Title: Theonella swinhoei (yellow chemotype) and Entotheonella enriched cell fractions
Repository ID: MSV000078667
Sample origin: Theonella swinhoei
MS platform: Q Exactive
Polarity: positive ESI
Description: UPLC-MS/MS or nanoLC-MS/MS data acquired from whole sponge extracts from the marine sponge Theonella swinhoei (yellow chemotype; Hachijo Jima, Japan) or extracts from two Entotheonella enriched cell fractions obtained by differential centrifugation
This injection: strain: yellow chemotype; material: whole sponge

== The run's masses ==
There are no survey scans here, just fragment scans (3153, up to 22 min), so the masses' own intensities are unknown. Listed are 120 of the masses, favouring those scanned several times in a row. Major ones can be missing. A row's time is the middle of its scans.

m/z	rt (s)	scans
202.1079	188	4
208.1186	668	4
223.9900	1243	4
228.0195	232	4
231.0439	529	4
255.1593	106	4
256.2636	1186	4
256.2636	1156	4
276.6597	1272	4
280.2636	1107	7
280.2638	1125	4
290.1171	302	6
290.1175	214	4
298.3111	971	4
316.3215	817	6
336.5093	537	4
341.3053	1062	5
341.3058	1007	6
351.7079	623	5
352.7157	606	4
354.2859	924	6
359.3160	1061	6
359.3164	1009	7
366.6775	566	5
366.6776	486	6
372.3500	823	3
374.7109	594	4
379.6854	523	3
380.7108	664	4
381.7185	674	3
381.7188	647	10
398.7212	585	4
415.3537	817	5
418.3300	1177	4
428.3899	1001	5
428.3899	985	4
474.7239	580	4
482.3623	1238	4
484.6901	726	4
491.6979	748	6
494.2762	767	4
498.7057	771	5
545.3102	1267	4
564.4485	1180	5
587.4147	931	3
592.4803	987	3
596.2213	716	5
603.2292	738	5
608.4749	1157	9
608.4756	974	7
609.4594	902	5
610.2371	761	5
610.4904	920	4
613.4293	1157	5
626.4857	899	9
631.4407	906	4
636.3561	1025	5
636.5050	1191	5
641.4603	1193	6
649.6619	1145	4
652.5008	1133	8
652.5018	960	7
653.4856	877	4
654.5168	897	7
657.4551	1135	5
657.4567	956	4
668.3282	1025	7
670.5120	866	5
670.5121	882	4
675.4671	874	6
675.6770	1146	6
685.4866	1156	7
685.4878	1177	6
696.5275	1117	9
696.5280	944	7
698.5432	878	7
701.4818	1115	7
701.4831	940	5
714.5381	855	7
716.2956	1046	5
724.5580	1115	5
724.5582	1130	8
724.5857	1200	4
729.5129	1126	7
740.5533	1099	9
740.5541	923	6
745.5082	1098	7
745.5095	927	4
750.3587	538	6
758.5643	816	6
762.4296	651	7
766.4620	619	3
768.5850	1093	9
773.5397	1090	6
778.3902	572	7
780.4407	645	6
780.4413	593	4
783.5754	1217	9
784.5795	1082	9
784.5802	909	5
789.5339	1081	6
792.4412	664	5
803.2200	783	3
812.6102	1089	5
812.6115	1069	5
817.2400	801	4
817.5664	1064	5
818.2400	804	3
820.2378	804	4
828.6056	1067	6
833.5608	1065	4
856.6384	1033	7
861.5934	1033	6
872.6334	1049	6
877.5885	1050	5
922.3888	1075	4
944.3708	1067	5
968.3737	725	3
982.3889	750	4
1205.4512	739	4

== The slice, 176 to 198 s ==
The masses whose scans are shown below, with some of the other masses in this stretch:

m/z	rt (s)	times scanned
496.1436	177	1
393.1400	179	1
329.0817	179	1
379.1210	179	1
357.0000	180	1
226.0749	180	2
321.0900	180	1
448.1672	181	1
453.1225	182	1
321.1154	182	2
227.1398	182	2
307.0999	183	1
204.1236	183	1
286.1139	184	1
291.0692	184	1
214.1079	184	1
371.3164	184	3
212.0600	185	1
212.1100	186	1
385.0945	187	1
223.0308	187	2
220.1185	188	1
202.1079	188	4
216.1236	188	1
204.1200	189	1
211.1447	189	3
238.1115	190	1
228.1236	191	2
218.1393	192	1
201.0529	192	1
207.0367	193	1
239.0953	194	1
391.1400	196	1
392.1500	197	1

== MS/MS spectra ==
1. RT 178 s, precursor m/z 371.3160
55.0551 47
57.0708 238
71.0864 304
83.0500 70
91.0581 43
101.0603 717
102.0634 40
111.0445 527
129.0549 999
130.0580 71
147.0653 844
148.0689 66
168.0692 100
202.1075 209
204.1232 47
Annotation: Tentative: Di(2-ethylhexyl) adipate (C22H42O4, [M+H]+), CCCCC(CC)COC(=O)CCCCC(=O)OCC(CC)CCCC, or a close isomer.

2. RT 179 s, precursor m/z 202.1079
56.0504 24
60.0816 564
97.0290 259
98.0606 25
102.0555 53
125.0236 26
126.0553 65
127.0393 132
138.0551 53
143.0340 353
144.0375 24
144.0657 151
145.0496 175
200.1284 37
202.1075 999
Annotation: Ion formula C9H16NO4+; adduct and structure open.
Structure candidates for C9H15NO4 [M+H]+, most likely first: [(2R,3R)-2,3-dicarboxycyclopropyl]methyl-trimethylazanium, C[N+](C)(C)CC1C(C(=O)[O-])C1C(=O)O (16%); other (84%)

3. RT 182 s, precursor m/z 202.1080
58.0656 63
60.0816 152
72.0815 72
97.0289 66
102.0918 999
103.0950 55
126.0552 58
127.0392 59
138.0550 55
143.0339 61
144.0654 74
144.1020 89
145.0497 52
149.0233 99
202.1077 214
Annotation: Tentative composition C9H16NO4+. This scan alone may not settle the call.
Structure candidates for C9H15NO4 [M+H]+, most likely first: [(2R,3R)-2,3-dicarboxycyclopropyl]methyl-trimethylazanium, C[N+](C)(C)CC1C(C(=O)[O-])C1C(=O)O (13%); other (87%)

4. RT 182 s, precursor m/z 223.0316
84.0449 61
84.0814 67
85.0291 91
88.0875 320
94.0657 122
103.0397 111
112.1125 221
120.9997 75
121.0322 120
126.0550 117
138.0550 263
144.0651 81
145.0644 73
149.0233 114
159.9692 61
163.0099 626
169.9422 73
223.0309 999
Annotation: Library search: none. Formula: undetermined. Mass differences fit C2H4O2 to 163.0099. Low-mass fragments fit 103.0397 C4H7O3+, 85.0291 C4H5O2+, 84.0449 C4H6NO+.

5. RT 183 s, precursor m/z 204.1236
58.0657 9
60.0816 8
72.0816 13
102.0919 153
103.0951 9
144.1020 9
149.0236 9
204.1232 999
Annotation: Tentative composition C9H18NO4+.
Structure candidates for C9H18NO4 [M]+, most likely first: C[N+](C)(C)CC(O)CC(=O)OCC=O (in silico) (16%); other (84%)

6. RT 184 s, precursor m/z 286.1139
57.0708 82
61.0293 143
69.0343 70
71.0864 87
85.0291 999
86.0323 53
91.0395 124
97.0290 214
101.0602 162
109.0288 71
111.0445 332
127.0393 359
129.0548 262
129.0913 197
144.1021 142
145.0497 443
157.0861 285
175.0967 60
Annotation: Tentative composition C9H20NO9+.
Structure candidates for C9H16O9 [M+NH4]+, most likely first: 2-(beta-mannosyl)-glyceric acid, O=C(O)C(CO)OC1OC(CO)C(O)C(O)C1O (15%); beta-mannosylglycerate, O=C(OC1OC(CO)C(O)C(O)C1O)C(O)CO (9%); O=C(O)OCCOC1OC(CO)C(O)C(O)C1O (8%); other (68%)

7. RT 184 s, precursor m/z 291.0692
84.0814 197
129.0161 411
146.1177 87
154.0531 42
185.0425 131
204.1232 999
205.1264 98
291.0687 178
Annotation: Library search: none. Formula: undetermined. Mass differences fit C6H10O5 to 129.0161. Low-mass fragments fit 84.0814 C5H10N+.

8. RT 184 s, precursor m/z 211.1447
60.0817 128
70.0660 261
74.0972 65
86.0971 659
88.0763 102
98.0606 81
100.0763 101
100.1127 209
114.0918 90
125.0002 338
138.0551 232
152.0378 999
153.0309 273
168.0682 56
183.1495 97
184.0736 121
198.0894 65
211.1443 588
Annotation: Tentative composition C11H19N2O2+.

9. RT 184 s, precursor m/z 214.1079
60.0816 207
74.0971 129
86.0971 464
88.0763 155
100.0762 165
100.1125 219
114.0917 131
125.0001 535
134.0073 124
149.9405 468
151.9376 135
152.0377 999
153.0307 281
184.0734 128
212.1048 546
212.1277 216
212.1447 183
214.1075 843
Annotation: Tentative composition C10H16NO4+. The call may need more than this one scan. Some main peaks are unassigned, so the spectrum may be mixed.

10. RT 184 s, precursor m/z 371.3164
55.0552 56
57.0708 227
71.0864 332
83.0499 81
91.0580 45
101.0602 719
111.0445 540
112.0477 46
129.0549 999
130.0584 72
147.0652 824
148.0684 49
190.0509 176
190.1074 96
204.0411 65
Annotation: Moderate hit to Di(2-ethylhexyl) adipate, CCCCC(CC)COC(=O)CCCCC(=O)OCC(CC)CCCC; C22H42O4 as [M+H]+. The formula is firmer than the structure.

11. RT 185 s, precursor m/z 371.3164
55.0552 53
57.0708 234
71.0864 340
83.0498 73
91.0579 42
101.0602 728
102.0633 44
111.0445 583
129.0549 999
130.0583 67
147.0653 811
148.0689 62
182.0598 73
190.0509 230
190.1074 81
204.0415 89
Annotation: Tentative: Di(2-ethylhexyl) adipate (C22H42O4, [M+H]+), CCCCC(CC)COC(=O)CCCCC(=O)OCC(CC)CCCC, or a close isomer.

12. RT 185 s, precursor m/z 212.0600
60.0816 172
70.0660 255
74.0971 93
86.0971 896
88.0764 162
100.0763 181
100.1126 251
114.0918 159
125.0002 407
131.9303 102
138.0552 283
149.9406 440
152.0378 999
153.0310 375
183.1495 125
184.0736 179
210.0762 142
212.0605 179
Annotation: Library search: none. Formula: undetermined. Low-mass fragments fit 138.0552 C7H8NO2+, 100.0763 C5H10NO+, 86.0971 C5H12N+, 70.0660 C4H8N+, 60.0816 C3H10N+.

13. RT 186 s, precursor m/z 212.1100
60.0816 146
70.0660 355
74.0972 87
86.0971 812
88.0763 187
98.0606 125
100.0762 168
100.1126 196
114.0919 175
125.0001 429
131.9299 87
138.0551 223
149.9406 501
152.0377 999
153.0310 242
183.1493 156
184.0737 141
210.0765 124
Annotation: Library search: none. Formula: undetermined. Low-mass fragments fit 114.0919 C6H12NO+, 100.1126 C6H14N+, 88.0763 C4H10NO+, 86.0971 C5H12N+, 70.0660 C4H8N+.

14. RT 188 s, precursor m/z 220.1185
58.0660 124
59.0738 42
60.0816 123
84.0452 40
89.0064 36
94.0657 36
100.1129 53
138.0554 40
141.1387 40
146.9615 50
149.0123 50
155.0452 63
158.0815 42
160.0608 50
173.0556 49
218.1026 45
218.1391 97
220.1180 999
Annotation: Ion formula C9H18NO5+; adduct and structure open.

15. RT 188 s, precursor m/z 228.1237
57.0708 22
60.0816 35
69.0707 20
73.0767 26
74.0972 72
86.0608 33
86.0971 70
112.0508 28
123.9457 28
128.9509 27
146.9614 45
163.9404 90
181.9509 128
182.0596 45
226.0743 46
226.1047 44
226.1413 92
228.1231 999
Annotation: Tentative composition C11H18NO4+. The call may need more than this one scan.

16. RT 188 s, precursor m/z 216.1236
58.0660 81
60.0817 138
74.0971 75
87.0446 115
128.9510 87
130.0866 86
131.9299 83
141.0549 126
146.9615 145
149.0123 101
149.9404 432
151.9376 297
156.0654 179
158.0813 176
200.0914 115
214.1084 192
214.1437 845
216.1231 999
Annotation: Tentative composition C10H18NO4+.

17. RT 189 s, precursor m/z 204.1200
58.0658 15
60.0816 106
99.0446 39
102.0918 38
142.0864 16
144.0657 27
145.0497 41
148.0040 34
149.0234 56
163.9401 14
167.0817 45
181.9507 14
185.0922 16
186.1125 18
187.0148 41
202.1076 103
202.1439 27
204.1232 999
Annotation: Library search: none. Formula: undetermined. Low-mass fragments fit 144.0657 C6H10NO3+, 60.0816 C3H10N+.

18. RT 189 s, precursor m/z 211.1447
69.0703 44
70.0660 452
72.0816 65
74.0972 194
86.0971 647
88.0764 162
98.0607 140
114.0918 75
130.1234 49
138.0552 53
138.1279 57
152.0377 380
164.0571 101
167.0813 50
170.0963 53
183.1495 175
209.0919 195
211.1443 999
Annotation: C11H19N2O2+; most likely C11H18N2O2 as [M+H]+. No structure assigned.
Structure candidates for C11H18N2O2 [M+H]+, most likely first: Cyclo(proline-leucine), CC(C)CC1NC(=O)C2CCCN2C1=O (46%); other (54%)

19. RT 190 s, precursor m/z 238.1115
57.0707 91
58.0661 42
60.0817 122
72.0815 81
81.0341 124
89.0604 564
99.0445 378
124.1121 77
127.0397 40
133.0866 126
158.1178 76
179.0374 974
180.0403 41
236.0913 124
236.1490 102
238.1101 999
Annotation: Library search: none. Candidate ion formulas, none certain: C9H20NO4S+ 0.51. The first would be C9H19NO4S as [M+H]+. Mass differences fit C3H9N to 179.0374. Low-mass fragments fit 133.0866 C6H13O3+, 124.1121 C8H14N+, 89.0604 C4H9O2+, 72.0815 C4H10N+, 57.0707 C4H9+.

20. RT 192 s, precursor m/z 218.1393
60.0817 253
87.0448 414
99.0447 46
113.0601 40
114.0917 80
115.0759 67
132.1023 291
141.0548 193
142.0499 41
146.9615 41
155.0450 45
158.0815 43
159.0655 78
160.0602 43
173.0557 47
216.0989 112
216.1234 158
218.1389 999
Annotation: Ion formula C10H20NO4+; adduct and structure open.

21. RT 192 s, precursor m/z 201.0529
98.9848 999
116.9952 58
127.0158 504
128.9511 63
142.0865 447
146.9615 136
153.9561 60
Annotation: C5H14O6P+; most likely C5H13O6P as [M+H]+. No structure assigned. The call may need more than this one scan.
Structure candidates for C5H13O6P [M+H]+, most likely first: 2,3-dihydroxypropyl ethyl hydrogen phosphate, CCOP(=O)(O)OCC(O)CO (28%); 1,3-dihydroxypropan-2-yl ethyl hydrogen phosphate, CCOP(=O)(O)OC(CO)CO (14%); other (58%)

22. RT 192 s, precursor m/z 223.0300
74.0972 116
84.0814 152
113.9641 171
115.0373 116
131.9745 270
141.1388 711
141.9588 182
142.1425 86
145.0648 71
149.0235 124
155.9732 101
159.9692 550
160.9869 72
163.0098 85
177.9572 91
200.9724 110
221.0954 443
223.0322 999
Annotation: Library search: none. Formula: undetermined. Mass differences fit C2H4O2 to 163.0098.

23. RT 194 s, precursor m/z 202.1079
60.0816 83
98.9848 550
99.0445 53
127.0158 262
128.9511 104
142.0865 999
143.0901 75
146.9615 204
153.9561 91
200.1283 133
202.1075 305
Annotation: C9H16NO4+; most likely C9H15NO4 as [M+H]+. No structure assigned.

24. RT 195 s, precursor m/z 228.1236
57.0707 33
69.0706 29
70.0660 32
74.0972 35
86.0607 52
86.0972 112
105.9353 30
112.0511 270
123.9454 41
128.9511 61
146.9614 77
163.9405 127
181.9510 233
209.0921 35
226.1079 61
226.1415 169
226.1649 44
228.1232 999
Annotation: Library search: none. Formula: undetermined. Low-mass fragments fit 86.0972 C5H12N+, 86.0607 C4H8NO+, 74.0972 C4H12N+, 70.0660 C4H8N+, 57.0707 C4H9+.

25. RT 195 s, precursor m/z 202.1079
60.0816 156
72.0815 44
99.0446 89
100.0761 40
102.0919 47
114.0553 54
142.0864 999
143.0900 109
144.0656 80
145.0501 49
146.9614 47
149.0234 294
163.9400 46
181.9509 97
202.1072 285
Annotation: Tentative composition C9H16NO4+.

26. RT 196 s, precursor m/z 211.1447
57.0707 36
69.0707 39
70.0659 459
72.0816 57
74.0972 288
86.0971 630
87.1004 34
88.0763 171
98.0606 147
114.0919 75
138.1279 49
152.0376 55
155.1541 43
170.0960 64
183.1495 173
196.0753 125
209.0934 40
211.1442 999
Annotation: C11H19N2O2+; most likely C11H18N2O2 as [M+H]+. No structure assigned.
Structure candidates for C11H18N2O2 [M+H]+, most likely first: Cyclo(proline-leucine), CC(C)CC1NC(=O)C2CCCN2C1=O (17%); other (83%)

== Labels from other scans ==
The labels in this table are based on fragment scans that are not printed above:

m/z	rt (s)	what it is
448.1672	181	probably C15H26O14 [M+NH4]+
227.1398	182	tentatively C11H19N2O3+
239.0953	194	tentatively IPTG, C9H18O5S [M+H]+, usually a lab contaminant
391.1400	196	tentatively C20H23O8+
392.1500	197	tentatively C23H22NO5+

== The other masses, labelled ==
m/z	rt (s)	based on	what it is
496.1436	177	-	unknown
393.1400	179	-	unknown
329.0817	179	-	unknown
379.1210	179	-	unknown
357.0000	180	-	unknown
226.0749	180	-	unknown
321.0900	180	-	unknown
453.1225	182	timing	probably [M+Na]+ of the molecule that gives 448.1672 (C15H26O14)
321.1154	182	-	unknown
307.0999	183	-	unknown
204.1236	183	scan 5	tentatively C9H18NO4+
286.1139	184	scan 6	tentatively C9H20NO9+
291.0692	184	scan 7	unknown
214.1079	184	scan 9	tentatively C10H16NO4+ (the spectrum may be mixed)
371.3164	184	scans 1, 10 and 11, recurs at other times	tentatively Di(2-ethylhexyl) adipate or an isomer, C22H42O4 [M+H]+, usually a lab contaminant (perhaps background, or a peak's tail)
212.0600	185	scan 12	unknown
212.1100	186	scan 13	unknown
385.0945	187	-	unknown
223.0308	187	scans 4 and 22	unknown
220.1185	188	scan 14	C9H18NO5+
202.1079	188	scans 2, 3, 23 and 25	probably C9H15NO4 [M+H]+
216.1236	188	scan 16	tentatively C10H18NO4+
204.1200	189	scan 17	unknown
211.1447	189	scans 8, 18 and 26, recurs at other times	probably C11H18N2O2 [M+H]+ (perhaps background, or a peak's tail)
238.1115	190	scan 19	unknown
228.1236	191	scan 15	tentatively C11H18NO4+
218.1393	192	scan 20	C10H20NO4+
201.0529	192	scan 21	probably C5H13O6P [M+H]+
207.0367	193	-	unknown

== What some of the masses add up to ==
- At 181 s, 2 masses probably come from one molecule, C15H26O14: 448.1672 [M+NH4]+ and 453.1225 [M+Na]+.